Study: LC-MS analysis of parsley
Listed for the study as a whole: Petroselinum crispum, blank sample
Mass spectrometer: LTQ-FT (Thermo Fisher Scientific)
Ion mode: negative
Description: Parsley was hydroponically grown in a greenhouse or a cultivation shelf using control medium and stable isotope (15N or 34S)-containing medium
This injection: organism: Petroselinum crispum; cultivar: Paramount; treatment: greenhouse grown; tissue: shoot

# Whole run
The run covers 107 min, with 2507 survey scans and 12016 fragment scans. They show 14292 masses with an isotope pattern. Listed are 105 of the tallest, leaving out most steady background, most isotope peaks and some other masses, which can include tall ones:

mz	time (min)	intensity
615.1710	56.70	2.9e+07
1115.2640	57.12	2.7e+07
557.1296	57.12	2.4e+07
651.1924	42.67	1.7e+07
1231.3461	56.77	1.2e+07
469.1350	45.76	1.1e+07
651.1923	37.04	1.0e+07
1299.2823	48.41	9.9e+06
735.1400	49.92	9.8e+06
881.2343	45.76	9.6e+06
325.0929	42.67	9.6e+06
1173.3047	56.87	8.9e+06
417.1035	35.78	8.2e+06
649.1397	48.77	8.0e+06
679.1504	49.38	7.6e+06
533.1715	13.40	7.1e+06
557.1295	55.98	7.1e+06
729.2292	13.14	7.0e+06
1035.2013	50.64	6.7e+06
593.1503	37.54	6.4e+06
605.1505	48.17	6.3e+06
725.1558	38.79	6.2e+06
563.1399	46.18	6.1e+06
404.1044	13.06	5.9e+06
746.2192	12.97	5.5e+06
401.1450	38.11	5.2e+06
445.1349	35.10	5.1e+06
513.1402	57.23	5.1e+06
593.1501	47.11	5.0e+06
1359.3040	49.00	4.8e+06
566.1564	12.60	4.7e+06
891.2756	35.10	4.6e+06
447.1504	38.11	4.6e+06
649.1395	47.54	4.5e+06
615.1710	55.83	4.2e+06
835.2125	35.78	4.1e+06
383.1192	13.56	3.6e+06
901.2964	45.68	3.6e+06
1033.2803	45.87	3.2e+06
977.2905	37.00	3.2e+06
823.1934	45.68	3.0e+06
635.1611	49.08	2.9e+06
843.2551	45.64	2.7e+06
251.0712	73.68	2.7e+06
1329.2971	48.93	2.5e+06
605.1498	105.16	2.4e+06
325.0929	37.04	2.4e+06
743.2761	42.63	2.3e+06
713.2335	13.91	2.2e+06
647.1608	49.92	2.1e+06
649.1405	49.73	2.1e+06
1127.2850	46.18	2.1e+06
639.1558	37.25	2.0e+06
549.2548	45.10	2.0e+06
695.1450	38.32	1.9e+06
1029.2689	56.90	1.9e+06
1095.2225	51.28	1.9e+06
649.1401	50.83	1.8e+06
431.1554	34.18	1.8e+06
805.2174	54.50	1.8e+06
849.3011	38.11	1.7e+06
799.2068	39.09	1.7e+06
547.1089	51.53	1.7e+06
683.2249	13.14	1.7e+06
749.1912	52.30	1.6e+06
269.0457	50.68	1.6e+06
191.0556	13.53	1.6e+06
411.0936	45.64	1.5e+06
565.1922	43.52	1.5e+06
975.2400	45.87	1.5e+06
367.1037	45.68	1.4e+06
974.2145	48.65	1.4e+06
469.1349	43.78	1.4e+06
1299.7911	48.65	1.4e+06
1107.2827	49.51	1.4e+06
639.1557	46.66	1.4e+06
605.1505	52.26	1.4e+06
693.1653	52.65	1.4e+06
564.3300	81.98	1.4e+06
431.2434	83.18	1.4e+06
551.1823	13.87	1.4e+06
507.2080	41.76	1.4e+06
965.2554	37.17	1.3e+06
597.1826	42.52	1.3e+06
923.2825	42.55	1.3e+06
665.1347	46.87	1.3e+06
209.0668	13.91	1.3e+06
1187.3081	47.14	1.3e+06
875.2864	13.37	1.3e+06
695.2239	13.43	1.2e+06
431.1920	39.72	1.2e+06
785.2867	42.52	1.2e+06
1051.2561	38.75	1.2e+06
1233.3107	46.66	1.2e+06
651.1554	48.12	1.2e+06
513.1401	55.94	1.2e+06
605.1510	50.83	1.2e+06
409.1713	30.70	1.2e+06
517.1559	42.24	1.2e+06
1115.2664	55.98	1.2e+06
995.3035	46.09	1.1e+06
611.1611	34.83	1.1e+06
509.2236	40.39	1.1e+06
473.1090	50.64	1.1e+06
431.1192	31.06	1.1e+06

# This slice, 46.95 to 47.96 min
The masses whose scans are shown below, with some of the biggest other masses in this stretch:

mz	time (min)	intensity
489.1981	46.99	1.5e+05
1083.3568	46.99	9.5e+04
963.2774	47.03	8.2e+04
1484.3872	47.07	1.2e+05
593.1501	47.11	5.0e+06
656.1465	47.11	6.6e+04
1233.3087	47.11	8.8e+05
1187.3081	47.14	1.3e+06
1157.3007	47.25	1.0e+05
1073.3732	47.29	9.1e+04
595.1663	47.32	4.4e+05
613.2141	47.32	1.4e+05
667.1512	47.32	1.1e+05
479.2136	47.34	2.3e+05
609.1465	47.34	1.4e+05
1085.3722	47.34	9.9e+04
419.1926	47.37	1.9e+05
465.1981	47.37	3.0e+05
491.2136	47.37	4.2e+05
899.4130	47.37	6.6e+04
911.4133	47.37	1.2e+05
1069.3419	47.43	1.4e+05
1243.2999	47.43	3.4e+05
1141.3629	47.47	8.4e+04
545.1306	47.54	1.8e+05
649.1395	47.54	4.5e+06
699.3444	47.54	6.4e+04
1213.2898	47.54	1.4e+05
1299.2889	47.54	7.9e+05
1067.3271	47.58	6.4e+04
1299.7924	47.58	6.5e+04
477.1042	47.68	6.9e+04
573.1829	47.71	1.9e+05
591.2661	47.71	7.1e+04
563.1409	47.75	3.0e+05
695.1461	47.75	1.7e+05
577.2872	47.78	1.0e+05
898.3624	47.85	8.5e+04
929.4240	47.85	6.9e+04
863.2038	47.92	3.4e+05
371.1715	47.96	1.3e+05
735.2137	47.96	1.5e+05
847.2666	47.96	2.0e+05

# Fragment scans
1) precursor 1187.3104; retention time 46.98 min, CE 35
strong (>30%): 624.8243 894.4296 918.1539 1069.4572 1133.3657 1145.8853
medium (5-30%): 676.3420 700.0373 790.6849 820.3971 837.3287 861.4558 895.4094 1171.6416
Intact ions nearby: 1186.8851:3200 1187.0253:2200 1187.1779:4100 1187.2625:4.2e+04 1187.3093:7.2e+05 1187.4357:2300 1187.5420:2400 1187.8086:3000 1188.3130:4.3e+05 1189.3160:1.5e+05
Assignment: Ion formula probably C54H59O30-. This scan alone may not settle the call. Some main peaks are unassigned, so the spectrum may be mixed.

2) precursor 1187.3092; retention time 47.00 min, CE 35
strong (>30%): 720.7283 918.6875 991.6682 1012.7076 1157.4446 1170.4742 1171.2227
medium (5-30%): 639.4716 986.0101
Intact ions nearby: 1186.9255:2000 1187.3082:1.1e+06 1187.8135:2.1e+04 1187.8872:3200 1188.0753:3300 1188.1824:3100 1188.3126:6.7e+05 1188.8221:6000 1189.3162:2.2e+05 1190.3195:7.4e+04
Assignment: Ion formula probably C54H59O30-. Some main peaks are unassigned, so the spectrum may be mixed.

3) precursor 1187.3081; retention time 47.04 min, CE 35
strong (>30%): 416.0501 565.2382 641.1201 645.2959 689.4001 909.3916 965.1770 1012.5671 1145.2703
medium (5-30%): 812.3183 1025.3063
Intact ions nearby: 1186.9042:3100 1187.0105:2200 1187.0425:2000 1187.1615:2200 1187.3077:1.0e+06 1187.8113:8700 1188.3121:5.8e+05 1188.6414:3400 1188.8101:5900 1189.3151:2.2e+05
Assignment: Ion formula probably C54H59O30-. This scan alone may not settle the call.

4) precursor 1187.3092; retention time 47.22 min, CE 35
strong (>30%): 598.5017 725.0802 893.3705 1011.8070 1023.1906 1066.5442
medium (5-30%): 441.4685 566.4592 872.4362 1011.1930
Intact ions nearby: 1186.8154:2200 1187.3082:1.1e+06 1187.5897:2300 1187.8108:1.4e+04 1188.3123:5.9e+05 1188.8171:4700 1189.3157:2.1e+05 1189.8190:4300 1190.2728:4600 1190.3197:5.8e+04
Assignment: Ion formula probably C54H59O30-.

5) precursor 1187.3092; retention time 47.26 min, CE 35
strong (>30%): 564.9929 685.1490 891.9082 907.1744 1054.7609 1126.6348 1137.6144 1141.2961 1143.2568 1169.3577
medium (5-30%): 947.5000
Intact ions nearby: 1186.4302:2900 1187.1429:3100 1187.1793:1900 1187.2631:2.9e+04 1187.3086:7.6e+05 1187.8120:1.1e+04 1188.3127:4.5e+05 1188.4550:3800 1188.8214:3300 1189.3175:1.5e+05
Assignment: Ion formula probably C54H59O30-. Some main peaks are unassigned, so the spectrum may be mixed.

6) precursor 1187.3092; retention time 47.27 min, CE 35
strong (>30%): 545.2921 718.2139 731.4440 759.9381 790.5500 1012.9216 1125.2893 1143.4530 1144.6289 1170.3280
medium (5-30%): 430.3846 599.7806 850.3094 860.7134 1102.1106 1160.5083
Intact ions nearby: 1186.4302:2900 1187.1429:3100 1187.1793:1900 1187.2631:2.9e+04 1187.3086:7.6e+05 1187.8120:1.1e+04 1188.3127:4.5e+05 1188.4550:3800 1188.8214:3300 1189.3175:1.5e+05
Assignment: Ion formula probably C54H59O30-. Some main peaks are unassigned, so the spectrum may be mixed.

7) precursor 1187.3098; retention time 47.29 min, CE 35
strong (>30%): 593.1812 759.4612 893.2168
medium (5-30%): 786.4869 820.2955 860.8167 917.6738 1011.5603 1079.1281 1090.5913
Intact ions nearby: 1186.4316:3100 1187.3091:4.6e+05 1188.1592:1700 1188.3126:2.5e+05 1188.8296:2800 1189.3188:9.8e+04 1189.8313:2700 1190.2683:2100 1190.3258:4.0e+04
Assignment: Ion formula probably C54H59O30-. Some main peaks are unassigned, so the spectrum may be mixed.

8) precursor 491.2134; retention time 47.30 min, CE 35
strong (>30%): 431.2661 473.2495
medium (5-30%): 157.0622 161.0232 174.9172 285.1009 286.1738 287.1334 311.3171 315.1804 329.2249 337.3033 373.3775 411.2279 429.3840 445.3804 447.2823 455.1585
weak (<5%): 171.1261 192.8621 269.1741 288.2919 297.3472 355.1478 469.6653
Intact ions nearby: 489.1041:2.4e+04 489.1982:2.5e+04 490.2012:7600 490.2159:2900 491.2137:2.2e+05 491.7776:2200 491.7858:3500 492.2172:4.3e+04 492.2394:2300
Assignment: Ion formula probably C22H35O12-. Some main peaks are unassigned, so the spectrum may be mixed.

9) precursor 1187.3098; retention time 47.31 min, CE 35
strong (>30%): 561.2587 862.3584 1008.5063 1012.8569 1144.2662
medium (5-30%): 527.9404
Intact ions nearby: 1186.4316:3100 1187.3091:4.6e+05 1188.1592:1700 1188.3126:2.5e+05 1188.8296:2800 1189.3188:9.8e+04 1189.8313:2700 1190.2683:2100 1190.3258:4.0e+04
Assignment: Ion formula probably C54H59O30-. This scan alone may not settle the call. Some main peaks are unassigned, so the spectrum may be mixed.

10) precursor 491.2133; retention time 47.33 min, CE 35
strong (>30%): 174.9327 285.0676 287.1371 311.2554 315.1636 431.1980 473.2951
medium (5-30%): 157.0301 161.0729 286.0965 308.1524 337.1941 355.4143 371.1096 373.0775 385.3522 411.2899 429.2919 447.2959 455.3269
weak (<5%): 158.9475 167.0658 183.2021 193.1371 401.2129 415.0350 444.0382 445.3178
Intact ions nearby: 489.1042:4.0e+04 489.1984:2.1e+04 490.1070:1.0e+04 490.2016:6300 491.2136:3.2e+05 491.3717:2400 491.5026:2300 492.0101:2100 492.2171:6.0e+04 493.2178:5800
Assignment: Ion formula probably C22H35O12-. This scan alone may not settle the call. Some main peaks are unassigned, so the spectrum may be mixed.

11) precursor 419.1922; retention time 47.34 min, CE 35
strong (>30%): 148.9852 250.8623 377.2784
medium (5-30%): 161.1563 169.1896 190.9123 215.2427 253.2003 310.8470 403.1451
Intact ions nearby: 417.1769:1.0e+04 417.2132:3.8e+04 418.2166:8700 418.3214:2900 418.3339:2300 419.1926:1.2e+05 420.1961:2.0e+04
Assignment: Ion formula probably C19H31O10-. This ion alone may not settle the call. Some main peaks are unassigned, so the spectrum may be mixed.

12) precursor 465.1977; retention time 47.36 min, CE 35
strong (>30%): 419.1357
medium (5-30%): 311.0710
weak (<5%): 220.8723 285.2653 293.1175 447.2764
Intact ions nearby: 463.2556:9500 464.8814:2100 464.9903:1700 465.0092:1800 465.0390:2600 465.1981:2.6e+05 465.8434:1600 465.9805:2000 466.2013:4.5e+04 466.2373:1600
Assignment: Ion formula probably C20H33O12-. This scan alone may not settle the call. Some main peaks are unassigned, so the spectrum may be mixed.

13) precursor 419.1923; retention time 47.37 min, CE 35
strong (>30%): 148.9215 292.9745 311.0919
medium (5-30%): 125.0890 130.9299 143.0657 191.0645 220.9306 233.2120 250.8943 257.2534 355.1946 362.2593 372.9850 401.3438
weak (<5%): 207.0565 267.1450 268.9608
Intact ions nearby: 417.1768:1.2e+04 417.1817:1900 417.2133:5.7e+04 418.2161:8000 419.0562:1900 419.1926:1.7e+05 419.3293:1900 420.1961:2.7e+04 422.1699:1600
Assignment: Ion formula probably C19H31O10-. This ion alone may not settle the call. Some main peaks are unassigned, so the spectrum may be mixed.

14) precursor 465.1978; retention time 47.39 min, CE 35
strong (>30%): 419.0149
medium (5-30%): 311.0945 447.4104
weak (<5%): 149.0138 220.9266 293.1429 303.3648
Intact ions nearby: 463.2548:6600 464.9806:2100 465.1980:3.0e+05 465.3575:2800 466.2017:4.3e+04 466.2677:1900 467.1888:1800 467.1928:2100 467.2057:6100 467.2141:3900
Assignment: Ion formula probably C20H33O12-. This scan alone may not settle the call. Some main peaks are unassigned, so the spectrum may be mixed.

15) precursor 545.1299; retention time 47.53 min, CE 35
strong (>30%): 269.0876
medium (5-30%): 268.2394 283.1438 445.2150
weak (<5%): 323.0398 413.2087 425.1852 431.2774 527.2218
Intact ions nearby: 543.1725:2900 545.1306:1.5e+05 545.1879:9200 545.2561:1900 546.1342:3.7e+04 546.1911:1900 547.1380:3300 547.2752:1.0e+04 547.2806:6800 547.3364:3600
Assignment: Ion formula probably C26H25O13-. This ion alone may not settle the call.

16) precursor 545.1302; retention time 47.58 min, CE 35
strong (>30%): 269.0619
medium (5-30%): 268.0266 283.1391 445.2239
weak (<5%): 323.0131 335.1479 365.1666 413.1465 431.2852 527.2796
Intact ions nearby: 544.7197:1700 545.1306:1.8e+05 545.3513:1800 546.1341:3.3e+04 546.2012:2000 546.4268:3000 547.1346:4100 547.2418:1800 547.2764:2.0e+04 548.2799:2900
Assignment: Ion formula probably C26H25O13-. This ion alone may not settle the call.

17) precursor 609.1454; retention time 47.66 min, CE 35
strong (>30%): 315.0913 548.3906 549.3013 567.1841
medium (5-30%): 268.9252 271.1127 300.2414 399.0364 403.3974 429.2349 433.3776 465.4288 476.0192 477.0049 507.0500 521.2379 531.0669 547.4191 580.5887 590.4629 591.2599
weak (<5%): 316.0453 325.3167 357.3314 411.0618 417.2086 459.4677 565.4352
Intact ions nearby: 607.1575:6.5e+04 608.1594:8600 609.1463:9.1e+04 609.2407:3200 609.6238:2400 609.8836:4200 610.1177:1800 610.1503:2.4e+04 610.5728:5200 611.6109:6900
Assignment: Composition C27H29O16-; not identified further. Some main peaks are unassigned, so the spectrum may be mixed.

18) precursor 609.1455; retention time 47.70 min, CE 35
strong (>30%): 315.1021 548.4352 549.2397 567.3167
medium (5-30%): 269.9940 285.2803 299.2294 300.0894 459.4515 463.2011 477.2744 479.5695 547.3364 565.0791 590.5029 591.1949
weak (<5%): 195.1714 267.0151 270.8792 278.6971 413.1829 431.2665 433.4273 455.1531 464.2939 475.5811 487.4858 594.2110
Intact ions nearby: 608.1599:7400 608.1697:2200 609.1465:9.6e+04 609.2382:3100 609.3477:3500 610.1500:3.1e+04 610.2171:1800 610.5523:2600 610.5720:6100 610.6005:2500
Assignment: Ion formula probably C27H29O16-. Some main peaks are unassigned, so the spectrum may be mixed.

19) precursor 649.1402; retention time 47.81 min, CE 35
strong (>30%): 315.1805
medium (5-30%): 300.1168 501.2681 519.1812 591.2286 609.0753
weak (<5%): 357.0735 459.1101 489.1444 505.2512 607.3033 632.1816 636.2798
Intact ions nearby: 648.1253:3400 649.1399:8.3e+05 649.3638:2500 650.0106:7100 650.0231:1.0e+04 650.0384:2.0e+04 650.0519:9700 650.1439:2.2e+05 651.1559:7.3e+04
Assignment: Ion formula probably C29H29O17-. This ion alone may not settle the call.

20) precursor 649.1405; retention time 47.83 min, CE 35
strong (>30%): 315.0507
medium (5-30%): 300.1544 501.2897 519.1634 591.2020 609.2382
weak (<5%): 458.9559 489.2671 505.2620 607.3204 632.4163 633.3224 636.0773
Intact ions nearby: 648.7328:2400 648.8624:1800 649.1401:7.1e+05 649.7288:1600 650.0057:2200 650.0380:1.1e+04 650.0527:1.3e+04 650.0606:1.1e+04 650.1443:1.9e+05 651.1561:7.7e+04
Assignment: Ion formula probably C29H29O17-. This ion alone may not settle the call.
Peak formulas, by exact mass:
  m/z 315.0507 C16H11O7-

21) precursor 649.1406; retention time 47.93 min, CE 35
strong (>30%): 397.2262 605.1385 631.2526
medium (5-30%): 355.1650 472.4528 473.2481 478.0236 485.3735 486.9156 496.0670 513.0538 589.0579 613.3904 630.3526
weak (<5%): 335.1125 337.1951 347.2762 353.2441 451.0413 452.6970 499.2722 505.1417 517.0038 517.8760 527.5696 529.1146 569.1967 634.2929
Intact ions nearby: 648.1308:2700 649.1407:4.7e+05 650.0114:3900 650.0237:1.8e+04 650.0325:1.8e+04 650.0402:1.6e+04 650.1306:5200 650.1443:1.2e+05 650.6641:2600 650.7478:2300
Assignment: Ion formula probably C29H29O17-. This ion alone may not settle the call. Some main peaks are unassigned, so the spectrum may be mixed.

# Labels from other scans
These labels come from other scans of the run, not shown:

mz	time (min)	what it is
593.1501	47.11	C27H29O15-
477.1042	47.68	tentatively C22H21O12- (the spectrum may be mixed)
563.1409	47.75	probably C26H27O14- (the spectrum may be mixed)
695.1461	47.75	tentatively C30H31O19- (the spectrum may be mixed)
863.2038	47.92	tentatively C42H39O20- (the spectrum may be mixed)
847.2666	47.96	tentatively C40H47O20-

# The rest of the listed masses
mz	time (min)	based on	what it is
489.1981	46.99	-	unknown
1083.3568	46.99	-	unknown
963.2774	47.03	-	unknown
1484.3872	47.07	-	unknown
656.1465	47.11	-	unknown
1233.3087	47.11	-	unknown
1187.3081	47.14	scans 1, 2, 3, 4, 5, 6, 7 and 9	tentatively C54H59O30- (the spectrum may be mixed)
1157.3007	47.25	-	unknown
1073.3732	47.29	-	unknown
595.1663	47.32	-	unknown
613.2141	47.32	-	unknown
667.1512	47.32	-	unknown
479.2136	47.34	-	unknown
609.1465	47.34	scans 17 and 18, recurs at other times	probably C27H29O16- (the spectrum may be mixed) (perhaps background, or a peak's tail)
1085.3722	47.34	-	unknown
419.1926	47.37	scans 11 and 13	tentatively C19H31O10- (the spectrum may be mixed)
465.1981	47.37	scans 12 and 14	tentatively C20H33O12- (the spectrum may be mixed)
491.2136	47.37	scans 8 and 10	tentatively C22H35O12- (the spectrum may be mixed)
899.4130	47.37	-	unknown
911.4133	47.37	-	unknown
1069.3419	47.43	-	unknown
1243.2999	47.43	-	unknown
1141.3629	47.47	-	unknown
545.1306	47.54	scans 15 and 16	tentatively C26H25O13-
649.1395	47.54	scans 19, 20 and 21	tentatively C29H29O17-
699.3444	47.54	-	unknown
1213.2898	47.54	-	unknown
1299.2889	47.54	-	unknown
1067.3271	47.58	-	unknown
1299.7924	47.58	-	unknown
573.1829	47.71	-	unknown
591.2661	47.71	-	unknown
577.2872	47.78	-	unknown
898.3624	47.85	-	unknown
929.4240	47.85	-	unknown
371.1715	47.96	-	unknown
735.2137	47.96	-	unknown